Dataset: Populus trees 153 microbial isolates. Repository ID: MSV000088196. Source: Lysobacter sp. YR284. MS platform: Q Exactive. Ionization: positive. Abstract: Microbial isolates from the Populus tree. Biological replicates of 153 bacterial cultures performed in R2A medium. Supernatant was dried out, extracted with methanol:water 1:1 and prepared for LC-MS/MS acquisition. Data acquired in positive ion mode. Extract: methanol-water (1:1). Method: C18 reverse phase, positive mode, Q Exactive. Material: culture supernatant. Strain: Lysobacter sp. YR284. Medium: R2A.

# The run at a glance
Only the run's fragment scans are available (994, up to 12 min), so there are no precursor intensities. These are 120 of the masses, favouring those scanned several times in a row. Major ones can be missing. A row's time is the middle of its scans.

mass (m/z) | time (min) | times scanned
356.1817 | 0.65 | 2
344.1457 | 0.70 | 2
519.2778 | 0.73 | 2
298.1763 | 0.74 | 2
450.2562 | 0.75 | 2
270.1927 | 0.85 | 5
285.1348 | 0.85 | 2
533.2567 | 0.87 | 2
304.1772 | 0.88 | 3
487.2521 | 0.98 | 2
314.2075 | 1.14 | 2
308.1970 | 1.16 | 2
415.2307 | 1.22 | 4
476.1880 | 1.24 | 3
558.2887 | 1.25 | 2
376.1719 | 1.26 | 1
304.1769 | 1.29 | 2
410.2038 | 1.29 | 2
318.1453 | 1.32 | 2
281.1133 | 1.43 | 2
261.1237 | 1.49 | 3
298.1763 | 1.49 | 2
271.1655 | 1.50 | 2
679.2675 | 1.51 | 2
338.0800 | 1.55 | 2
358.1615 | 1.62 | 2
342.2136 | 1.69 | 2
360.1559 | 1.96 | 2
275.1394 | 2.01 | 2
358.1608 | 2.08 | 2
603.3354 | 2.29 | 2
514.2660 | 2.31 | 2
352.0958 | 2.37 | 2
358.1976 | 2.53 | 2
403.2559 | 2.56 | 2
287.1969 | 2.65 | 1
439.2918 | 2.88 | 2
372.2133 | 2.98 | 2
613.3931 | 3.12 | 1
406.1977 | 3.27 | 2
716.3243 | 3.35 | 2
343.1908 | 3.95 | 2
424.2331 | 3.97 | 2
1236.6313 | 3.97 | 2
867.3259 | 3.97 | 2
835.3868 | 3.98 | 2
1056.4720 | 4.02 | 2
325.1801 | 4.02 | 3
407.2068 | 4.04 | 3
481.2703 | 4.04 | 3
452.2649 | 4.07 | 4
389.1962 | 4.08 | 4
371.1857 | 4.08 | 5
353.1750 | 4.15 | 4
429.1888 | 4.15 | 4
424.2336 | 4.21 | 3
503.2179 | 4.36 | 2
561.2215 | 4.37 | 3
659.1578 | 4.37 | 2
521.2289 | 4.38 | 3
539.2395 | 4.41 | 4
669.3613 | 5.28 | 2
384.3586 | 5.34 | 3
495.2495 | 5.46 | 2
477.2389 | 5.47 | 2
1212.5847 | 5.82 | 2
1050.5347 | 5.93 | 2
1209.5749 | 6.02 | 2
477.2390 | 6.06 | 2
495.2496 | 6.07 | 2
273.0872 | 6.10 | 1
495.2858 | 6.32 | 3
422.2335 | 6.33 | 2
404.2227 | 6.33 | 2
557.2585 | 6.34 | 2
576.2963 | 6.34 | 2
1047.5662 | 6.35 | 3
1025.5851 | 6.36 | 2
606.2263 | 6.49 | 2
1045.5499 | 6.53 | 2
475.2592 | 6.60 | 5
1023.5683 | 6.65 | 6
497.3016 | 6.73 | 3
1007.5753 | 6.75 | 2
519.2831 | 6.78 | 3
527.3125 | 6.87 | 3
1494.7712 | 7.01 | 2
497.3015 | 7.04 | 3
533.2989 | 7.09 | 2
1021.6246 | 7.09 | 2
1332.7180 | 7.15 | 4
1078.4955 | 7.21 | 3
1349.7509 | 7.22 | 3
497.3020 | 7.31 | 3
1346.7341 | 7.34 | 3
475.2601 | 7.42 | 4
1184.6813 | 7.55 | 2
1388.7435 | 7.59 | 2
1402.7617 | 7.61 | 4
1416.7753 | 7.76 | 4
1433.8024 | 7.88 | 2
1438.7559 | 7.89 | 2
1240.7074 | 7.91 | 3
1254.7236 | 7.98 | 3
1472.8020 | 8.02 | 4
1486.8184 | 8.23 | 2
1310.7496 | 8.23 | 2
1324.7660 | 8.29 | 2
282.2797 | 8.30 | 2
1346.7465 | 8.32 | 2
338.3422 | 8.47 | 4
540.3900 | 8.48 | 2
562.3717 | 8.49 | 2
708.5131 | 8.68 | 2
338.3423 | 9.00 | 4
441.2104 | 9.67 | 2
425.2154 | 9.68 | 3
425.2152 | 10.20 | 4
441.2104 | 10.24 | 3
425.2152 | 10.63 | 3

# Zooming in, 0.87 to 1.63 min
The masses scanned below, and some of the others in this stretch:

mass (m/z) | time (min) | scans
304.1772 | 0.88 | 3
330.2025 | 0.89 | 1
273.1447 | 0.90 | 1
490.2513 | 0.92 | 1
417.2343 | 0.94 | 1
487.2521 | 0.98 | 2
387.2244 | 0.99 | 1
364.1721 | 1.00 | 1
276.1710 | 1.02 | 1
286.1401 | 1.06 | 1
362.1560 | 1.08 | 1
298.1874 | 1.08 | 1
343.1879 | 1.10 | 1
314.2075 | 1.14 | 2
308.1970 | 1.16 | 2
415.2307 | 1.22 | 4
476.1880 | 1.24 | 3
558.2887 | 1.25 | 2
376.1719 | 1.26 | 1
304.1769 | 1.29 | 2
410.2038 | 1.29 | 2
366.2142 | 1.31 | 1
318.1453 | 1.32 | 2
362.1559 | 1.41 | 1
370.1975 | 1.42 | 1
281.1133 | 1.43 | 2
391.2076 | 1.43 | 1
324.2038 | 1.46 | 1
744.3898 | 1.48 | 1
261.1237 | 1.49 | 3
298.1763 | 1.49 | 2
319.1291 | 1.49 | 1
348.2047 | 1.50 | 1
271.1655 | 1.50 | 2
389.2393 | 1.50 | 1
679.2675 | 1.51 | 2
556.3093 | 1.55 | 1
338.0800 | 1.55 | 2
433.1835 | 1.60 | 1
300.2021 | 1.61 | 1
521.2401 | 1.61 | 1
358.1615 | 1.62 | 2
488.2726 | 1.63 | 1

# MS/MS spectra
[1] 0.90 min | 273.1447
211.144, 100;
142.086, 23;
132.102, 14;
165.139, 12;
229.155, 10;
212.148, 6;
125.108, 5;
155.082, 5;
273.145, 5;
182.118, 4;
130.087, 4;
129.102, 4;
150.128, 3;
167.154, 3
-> Ion C12H21N2O5+, likely [M+H]+ of C12H20N2O5; structure open.
Peak formulas, by exact mass:
125.108: C7H13N2+
132.102: C6H14NO2+
142.086: C7H12NO2+
155.082: C7H11N2O2+
165.139: C10H17N2+
182.118: C10H16NO2+ (C2H5NO3 lost)
211.144: C11H19N2O2+ (CH2O3 lost)
229.155: C11H21N2O3+ (CO2 lost)
273.145: C12H21N2O5+ precursor

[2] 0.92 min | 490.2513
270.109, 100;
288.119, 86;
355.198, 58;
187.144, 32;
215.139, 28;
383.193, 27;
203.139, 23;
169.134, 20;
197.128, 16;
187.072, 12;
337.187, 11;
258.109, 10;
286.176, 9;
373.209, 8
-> Ion C20H36N5O9+, likely [M+H]+ of C20H35N5O9; structure open.
Structure candidates for C20H35N5O9 [M+H]+, most likely first:
CC(C)CC(NC(=O)C(CCC(=O)O)NC(=O)CNC(=O)C(N)C(C)O)C(=O)NC(C)C(=O)O (in silico): 5%
CCC(C)C(NC(=O)C(C)NC(=O)C(CC(=O)O)NC(=O)C(N)C(C)O)C(=O)NC(C)C(=O)O (in silico): 5%
other: 90%
Peak formulas, by exact mass:
169.134: C9H17N2O+
187.072: C7H11N2O4+
187.144: C9H19N2O2+
197.128: C10H17N2O2+
203.139: C9H19N2O3+
215.139: C10H19N2O3+
258.109: C10H16N3O5+
270.109: C11H16N3O5+
286.176: C13H24N3O4+
288.119: C11H18N3O6+
373.209: C16H29N4O6+
383.193: C17H27N4O6+

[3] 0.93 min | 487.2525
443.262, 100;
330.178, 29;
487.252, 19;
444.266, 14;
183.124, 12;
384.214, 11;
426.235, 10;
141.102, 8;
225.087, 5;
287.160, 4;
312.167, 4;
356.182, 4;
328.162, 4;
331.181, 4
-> Mass differences fit CO2 to 443.262. By mass alone: 141.102 C7H13N2O+.

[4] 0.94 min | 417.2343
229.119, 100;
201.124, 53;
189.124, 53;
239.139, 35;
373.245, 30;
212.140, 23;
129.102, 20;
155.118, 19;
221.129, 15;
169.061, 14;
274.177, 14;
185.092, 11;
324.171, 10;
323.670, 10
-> Ion formula probably C18H33N4O7+.
Peak formulas, by exact mass:
129.102: C6H13N2O+
155.118: C8H15N2O+
169.061: C7H9N2O3+
185.092: C8H13N2O3+
189.124: C8H17N2O3+
201.124: C9H17N2O3+
212.140: C10H18N3O2+
221.129: C12H17N2O2+
229.119: C10H17N2O4+
239.139: C12H19N2O3+
274.177: C12H24N3O4+
373.245: C17H33N4O5+ (CO2 lost)

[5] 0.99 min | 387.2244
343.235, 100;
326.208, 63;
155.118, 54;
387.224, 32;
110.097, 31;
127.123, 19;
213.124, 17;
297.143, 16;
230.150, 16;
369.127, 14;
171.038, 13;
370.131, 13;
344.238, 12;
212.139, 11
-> Ion C17H31N4O6+, likely [M+H]+ of C17H30N4O6; structure open. This scan alone may not settle the call.
Peak formulas, by exact mass:
110.097: C7H12N+
127.123: C7H15N2+
155.118: C8H15N2O+
212.139: C10H18N3O2+
213.124: C10H17N2O3+
230.150: C10H20N3O3+
326.208: C16H28N3O4+ (CH3NO2 lost)
343.235: C16H31N4O4+ (CO2 lost)
387.224: C17H31N4O6+ precursor

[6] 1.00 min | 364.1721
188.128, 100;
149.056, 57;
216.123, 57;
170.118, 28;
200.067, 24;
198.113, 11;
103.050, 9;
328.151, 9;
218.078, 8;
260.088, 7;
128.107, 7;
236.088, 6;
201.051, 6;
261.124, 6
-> By mass alone: 170.118 C9H16NO2+, 128.107 C7H14NO+, 103.050 C3H7N2O2+.

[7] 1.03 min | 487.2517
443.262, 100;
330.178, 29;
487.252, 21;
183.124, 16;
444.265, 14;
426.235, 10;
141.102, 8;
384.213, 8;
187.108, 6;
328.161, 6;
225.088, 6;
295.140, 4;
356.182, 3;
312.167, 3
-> Mass differences fit CO2 to 443.262. By mass alone: 141.102 C7H13N2O+.

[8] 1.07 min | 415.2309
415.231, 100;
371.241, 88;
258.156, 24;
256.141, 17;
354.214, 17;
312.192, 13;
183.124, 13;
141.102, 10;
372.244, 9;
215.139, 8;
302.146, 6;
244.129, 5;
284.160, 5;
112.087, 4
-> Mass differences fit CO2 to 371.241. By mass alone: 141.102 C7H13N2O+, 112.087 C5H10N3+. Formula candidates: C17H31N6O6+ 0.29.

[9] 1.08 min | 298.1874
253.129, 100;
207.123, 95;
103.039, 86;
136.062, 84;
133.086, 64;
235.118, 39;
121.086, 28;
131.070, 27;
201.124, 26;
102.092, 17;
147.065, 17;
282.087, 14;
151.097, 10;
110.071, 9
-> Mass differences fit C2H7N to 253.129, C3H9NO2 to 207.123. By mass alone: 151.097 C6H15O4+, 136.062 C5H6N5+, 133.086 C6H13O3+, 121.086 C5H13O3+, 110.071 C5H8N3+, 102.092 C5H12NO+. Commonly read as 136.062 (protonated adenine), 133.086 (polyethylene glycol unit), though other structures fit.

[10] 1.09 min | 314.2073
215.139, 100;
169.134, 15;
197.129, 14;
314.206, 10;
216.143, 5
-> [M+H]+ of C15H27N3O4; probably Val-Pro-Val, CC(C)C(N)C(=O)N1CCCC1C(=O)NC(C(=O)O)C(C)C or a near isomer.
Peak formulas, by exact mass:
169.134: C9H17N2O+
197.129: C10H17N2O2+
215.139: C10H19N2O3+ (C5H9NO lost)
314.206: C15H28N3O4+ precursor

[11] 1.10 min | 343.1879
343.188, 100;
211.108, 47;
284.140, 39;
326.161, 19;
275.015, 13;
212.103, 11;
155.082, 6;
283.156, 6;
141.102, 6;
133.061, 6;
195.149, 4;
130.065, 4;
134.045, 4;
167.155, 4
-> Ion C17H23N6O2+, likely [M+H]+ of C17H22N6O2; structure open.
Peak formulas, by exact mass:
130.065: C9H8N+
141.102: C7H13N2O+
155.082: C7H11N2O2+
167.155: C10H19N2+
195.149: C11H19N2O+
283.156: C16H19N4O+ (CH4N2O lost)
284.140: C16H18N3O2+ (CH5N3 lost)
326.161: C17H20N5O2+ (NH3 lost)
343.188: C17H23N6O2+ precursor

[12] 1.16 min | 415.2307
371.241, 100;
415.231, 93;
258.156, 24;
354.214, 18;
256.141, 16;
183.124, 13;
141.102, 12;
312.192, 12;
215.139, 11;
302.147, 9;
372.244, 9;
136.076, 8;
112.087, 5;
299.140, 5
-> Mass differences fit CO2 to 371.241. By mass alone: 141.102 C7H13N2O+, 136.076 C8H10NO+. Formula candidates: C17H31N6O6+ 0.12.

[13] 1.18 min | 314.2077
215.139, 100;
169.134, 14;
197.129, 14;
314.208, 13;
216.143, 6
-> [M+H]+ of C15H27N3O4; probably Val-Pro-Val, CC(C)C(N)C(=O)N1CCCC1C(=O)NC(C(=O)O)C(C)C or a near isomer.
Peak formulas, by exact mass:
169.134: C9H17N2O+
197.129: C10H17N2O2+
215.139: C10H19N2O3+ (C5H9NO lost)
314.208: C15H28N3O4+ precursor

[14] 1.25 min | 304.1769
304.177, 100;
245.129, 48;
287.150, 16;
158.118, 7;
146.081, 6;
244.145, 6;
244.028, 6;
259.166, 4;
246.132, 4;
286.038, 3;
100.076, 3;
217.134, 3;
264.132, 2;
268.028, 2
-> [M+H]+ of C15H21N5O2; a weak lead is N=C(N)NCCCC1NC(=O)C(Cc2ccccc2)NC1=O or something close to it.
Peak formulas, by exact mass:
100.076: C5H10NO+
158.118: C8H16NO2+
217.134: C13H17N2O+ (C2H5N3O lost)
244.145: C14H18N3O+ (CH4N2O lost)
245.129: C14H17N2O2+ (CH5N3 lost)
287.150: C15H19N4O2+ (NH3 lost)
304.177: C15H22N5O2+ precursor

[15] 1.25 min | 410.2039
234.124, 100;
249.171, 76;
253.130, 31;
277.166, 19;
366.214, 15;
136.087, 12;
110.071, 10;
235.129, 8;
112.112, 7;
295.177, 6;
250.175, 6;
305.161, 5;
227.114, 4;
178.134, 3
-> Mass differences fit CO2 to 366.214. By mass alone: 136.087 C7H10N3+, 112.112 C7H14N+, 110.071 C5H8N3+. Formula candidates: C18H28N5O6+ 0.36.

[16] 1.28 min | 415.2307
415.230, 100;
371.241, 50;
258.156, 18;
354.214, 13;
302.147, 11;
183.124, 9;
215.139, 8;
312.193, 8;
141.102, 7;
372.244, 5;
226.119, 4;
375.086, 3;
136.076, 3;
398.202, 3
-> Mass differences fit CO2 to 371.241. Formula candidates: C17H31N6O6+ 0.62. If right, neutral C17H30N6O6, [M+H]+. If C17H31N6O6+: assigned product ions: 398.202 C17H28N5O6+, 371.241 C16H31N6O4+, 354.214 C16H28N5O4+, 312.193 C15H26N3O4+, 302.147 C11H20N5O5+, 258.156 C10H20N5O3+, 226.119 C10H16N3O3+, 215.139 C10H19N2O3+, 183.124 C8H15N4O+, 141.102 C7H13N2O+, 136.076 C8H10NO+.

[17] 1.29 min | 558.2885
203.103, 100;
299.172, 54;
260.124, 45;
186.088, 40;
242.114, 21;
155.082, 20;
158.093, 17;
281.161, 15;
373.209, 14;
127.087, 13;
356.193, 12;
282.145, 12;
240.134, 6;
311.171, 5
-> Ion C23H40N7O9+, likely [M+H]+ of C23H39N7O9; structure open.
Peak formulas, by exact mass:
127.087: C6H11N2O+
155.082: C7H11N2O2+
158.093: C6H12N3O2+
186.088: C7H12N3O3+
203.103: C8H15N2O4+
240.134: C11H18N3O3+
242.114: C10H16N3O4+
260.124: C10H18N3O5+
281.161: C13H21N4O3+
282.145: C13H20N3O4+
299.172: C13H23N4O4+
373.209: C16H29N4O6+

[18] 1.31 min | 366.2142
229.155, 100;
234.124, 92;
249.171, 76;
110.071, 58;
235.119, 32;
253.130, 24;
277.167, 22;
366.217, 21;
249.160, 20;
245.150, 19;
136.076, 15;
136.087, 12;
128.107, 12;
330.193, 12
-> Mass differences fit 2 H2O to 330.193. Formula candidates: C17H28N5O4+ 0.75. If right, neutral C17H27N5O4, [M+H]+. If C17H28N5O4+: assigned ions: 330.193 C17H24N5O2+, 277.167 C14H21N4O2+, 253.130 C11H17N4O3+, 249.171 C13H21N4O+, 249.160 C14H21N2O2+, 245.150 C11H21N2O4+, 235.119 C11H15N4O2+, 234.124 C12H16N3O2+, 229.155 C11H21N2O3+, 136.087 C7H10N3+, 136.076 C8H10NO+, 128.107 C7H14NO+, 110.071 C5H8N3+.

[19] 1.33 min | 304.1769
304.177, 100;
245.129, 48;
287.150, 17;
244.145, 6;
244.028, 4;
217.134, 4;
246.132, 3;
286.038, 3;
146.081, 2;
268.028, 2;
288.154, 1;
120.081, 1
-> [M+H]+ of C15H21N5O2; a weak lead is N=C(N)NCCCC1NC(=O)C(Cc2ccccc2)NC1=O or something close to it.
Peak formulas, by exact mass:
217.134: C13H17N2O+ (C2H5N3O lost)
244.145: C14H18N3O+ (CH4N2O lost)
245.129: C14H17N2O2+ (CH5N3 lost)
287.150: C15H19N4O2+ (NH3 lost)
304.177: C15H22N5O2+ precursor

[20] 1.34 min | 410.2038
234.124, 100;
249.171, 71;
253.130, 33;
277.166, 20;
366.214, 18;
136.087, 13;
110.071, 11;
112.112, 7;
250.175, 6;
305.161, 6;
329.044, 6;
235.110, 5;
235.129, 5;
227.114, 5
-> Mass differences fit CO2 to 366.214. By mass alone: 136.087 C7H10N3+, 112.112 C7H14N+, 110.071 C5H8N3+. Formula candidates: C18H28N5O6+ 0.26.

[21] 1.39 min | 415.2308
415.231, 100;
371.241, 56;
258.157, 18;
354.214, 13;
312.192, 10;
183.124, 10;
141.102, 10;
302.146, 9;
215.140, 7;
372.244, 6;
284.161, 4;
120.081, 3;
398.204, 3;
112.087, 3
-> Mass differences fit CO2 to 371.241. Formula candidates: C17H31N6O6+ 0.53. If right, neutral C17H30N6O6, [M+H]+. If C17H31N6O6+: fragment formulas: 398.204 C17H28N5O6+, 371.241 C16H31N6O4+, 354.214 C16H28N5O4+, 312.192 C15H26N3O4+, 302.146 C11H20N5O5+, 284.161 C13H22N3O4+, 258.157 C10H20N5O3+, 215.140 C10H19N2O3+, 183.124 C8H15N4O+, 141.102 C7H13N2O+, 120.081 C8H10N+, 112.087 C5H10N3+.

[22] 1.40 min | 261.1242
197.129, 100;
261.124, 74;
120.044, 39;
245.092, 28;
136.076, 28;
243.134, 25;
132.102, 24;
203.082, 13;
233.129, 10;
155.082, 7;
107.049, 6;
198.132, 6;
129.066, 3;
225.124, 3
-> The ion is C14H17N2O3+.

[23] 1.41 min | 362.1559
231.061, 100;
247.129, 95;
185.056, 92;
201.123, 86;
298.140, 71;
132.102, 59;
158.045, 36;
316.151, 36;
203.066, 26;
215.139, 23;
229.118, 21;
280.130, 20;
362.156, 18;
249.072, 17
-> Ion C14H24N3O8+, likely [M+H]+ of C14H23N3O8; structure open.
Structure candidates for C14H23N3O8 [M+H]+, most likely first:
Asp-Asp-Ile, CCC(C)C(NC(=O)C(CC(=O)O)NC(=O)C(N)CC(=O)O)C(=O)O: 12%
Asp-Asp-Leu, CC(C)CC(NC(=O)C(CC(=O)O)NC(=O)C(N)CC(=O)O)C(=O)O: 7%
other: 81%
Peak formulas, by exact mass:
132.102: C6H14NO2+
158.045: C6H8NO4+
185.056: C7H9N2O4+
201.123: C9H17N2O3+
203.066: C7H11N2O5+
215.139: C10H19N2O3+
229.118: C10H17N2O4+
231.061: C8H11N2O6+
247.129: C10H19N2O5+
249.072: C8H13N2O7+
280.130: C13H18N3O4+
298.140: C13H20N3O5+ (CH2O2 + H2O lost)
316.151: C13H22N3O6+ (CH2O2 lost)
362.156: C14H24N3O8+ precursor

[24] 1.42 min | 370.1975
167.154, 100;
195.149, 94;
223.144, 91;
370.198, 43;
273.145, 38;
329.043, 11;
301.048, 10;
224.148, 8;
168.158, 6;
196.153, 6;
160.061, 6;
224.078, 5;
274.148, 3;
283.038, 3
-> Ion C17H28N3O6+, likely [M+H]+ of C17H27N3O6; structure open.
Peak formulas, by exact mass:
160.061: C6H10NO4+
167.154: C10H19N2+
195.149: C11H19N2O+
223.144: C12H19N2O2+
273.145: C12H21N2O5+ (C5H7NO lost)
370.198: C17H28N3O6+ precursor

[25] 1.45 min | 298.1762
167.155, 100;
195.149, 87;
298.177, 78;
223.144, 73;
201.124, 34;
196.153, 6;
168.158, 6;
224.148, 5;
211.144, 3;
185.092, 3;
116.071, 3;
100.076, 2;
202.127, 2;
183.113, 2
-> Ion formula probably C14H24N3O4+.
Peak formulas, by exact mass:
167.155: C10H19N2+
195.149: C11H19N2O+
201.124: C9H17N2O3+ (C5H7NO lost)
223.144: C12H19N2O2+ (C2H5NO2 lost)
298.177: C14H24N3O4+ precursor

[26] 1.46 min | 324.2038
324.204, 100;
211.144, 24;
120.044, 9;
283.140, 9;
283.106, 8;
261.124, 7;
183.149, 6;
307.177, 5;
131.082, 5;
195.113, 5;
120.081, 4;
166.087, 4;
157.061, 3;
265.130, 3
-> Mass differences fit NH3 to 307.177, C3H9N to 265.130. By mass alone: 157.061 C6H9N2O3+, 131.082 C5H11N2O2+, 120.081 C8H10N+. Commonly read as 120.081 (phenylalanine immonium), though other structures fit.

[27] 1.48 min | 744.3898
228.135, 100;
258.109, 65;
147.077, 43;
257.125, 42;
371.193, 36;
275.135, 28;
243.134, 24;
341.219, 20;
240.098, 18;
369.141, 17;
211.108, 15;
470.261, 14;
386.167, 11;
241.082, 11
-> By mass alone: 147.077 C5H11N2O3+.

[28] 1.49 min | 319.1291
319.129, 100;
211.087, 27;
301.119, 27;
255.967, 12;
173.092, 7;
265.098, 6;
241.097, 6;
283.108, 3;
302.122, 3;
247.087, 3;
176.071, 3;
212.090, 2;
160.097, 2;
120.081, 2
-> Ion formula probably C16H19N2O5+.
Peak formulas, by exact mass:
120.081: C8H10N+
160.097: C7H14NO3+
173.092: C7H13N2O3+
176.071: C10H10NO2+
211.087: C13H11N2O+
241.097: C14H13N2O2+ (C2H6O3 lost)
247.087: C16H11N2O+
265.098: C16H13N2O2+ (3 H2O lost)
283.108: C16H15N2O3+ (2 H2O lost)
301.119: C16H17N2O4+ (H2O lost)
319.129: C16H19N2O5+ precursor

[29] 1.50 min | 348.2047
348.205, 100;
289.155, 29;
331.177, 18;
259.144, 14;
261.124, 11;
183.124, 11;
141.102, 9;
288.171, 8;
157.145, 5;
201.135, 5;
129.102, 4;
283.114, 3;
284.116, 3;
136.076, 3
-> By mass alone: 157.145 C7H17N4+, 141.102 C7H13N2O+, 136.076 C8H10NO+, 129.102 C6H13N2O+.

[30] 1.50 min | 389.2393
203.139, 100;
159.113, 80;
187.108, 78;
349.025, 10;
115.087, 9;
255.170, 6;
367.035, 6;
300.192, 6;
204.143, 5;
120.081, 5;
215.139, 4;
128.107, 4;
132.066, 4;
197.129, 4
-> Ion C17H33N4O6+, likely [M+H]+ of C17H32N4O6; structure open.
Peak formulas, by exact mass:
115.087: C5H11N2O+
120.081: C8H10N+
159.113: C7H15N2O2+
187.108: C8H15N2O3+
203.139: C9H19N2O3+
255.170: C13H23N2O3+
300.192: C14H26N3O4+ (C3H7NO2 lost)

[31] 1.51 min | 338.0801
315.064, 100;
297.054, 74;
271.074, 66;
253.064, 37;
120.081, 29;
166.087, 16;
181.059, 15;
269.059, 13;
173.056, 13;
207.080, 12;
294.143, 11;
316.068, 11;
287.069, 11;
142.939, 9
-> By mass alone: 173.056 C6H9N2O4+, 120.081 C8H10N+. Commonly read as 120.081 (phenylalanine immonium), though other structures fit.

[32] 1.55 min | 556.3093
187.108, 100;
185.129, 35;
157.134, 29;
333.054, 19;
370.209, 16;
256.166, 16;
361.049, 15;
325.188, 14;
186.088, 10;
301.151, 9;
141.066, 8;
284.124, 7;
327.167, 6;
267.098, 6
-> By mass alone: 157.134 C8H17N2O+, 141.066 C6H9N2O2+.

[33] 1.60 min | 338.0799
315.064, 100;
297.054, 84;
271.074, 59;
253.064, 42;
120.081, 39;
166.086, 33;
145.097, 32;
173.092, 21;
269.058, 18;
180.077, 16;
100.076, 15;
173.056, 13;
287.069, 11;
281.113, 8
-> By mass alone: 173.092 C7H13N2O3+, 173.056 C6H9N2O4+, 120.081 C8H10N+, 100.076 C5H10NO+. Commonly read as 120.081 (phenylalanine immonium), though other structures fit.

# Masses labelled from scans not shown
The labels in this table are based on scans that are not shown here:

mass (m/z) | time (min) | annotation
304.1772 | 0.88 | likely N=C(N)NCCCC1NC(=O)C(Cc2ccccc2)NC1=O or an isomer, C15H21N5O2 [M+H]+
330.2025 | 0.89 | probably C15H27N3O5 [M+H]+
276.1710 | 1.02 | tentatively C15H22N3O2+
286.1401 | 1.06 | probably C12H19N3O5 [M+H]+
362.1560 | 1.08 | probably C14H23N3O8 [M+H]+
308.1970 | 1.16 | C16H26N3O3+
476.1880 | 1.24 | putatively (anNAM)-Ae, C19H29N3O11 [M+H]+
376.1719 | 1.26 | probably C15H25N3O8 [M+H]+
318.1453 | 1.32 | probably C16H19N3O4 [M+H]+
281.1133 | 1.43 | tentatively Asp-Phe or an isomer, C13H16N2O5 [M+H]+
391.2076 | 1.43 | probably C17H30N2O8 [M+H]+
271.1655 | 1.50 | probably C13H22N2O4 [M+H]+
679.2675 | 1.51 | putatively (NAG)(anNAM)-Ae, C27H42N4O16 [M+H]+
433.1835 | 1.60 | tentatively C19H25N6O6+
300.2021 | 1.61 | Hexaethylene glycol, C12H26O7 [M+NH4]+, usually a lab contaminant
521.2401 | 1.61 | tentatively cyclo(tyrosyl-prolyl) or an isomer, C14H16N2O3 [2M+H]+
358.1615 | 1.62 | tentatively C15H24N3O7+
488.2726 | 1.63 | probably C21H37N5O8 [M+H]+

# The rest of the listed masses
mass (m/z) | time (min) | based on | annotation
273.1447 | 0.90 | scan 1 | probably C12H20N2O5 [M+H]+
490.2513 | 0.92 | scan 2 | probably C20H35N5O9 [M+H]+
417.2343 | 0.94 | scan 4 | tentatively C18H33N4O7+
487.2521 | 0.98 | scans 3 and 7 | unassigned
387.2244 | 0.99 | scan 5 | probably C17H30N4O6 [M+H]+
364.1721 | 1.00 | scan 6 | unassigned
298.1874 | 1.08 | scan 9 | unassigned
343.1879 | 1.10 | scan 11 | probably C17H22N6O2 [M+H]+
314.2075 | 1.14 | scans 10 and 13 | likely Val-Pro-Val or an isomer, C15H27N3O4 [M+H]+
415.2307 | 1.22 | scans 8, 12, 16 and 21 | unassigned
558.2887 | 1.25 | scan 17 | probably C23H39N7O9 [M+H]+
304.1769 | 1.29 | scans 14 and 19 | tentatively N=C(N)NCCCC1NC(=O)C(Cc2ccccc2)NC1=O or an isomer, C15H21N5O2 [M+H]+
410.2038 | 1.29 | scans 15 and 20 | unassigned
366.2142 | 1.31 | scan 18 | unassigned
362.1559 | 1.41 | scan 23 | probably C14H23N3O8 [M+H]+
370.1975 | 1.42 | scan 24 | probably C17H27N3O6 [M+H]+
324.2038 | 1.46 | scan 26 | unassigned
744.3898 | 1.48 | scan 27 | unassigned
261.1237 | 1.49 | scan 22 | probably C14H17N2O3+
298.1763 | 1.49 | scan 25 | tentatively C14H24N3O4+
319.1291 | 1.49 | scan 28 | tentatively C16H19N2O5+
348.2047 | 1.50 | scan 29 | unassigned
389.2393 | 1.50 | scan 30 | probably C17H32N4O6 [M+H]+
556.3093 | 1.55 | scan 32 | unassigned
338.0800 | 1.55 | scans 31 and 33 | unassigned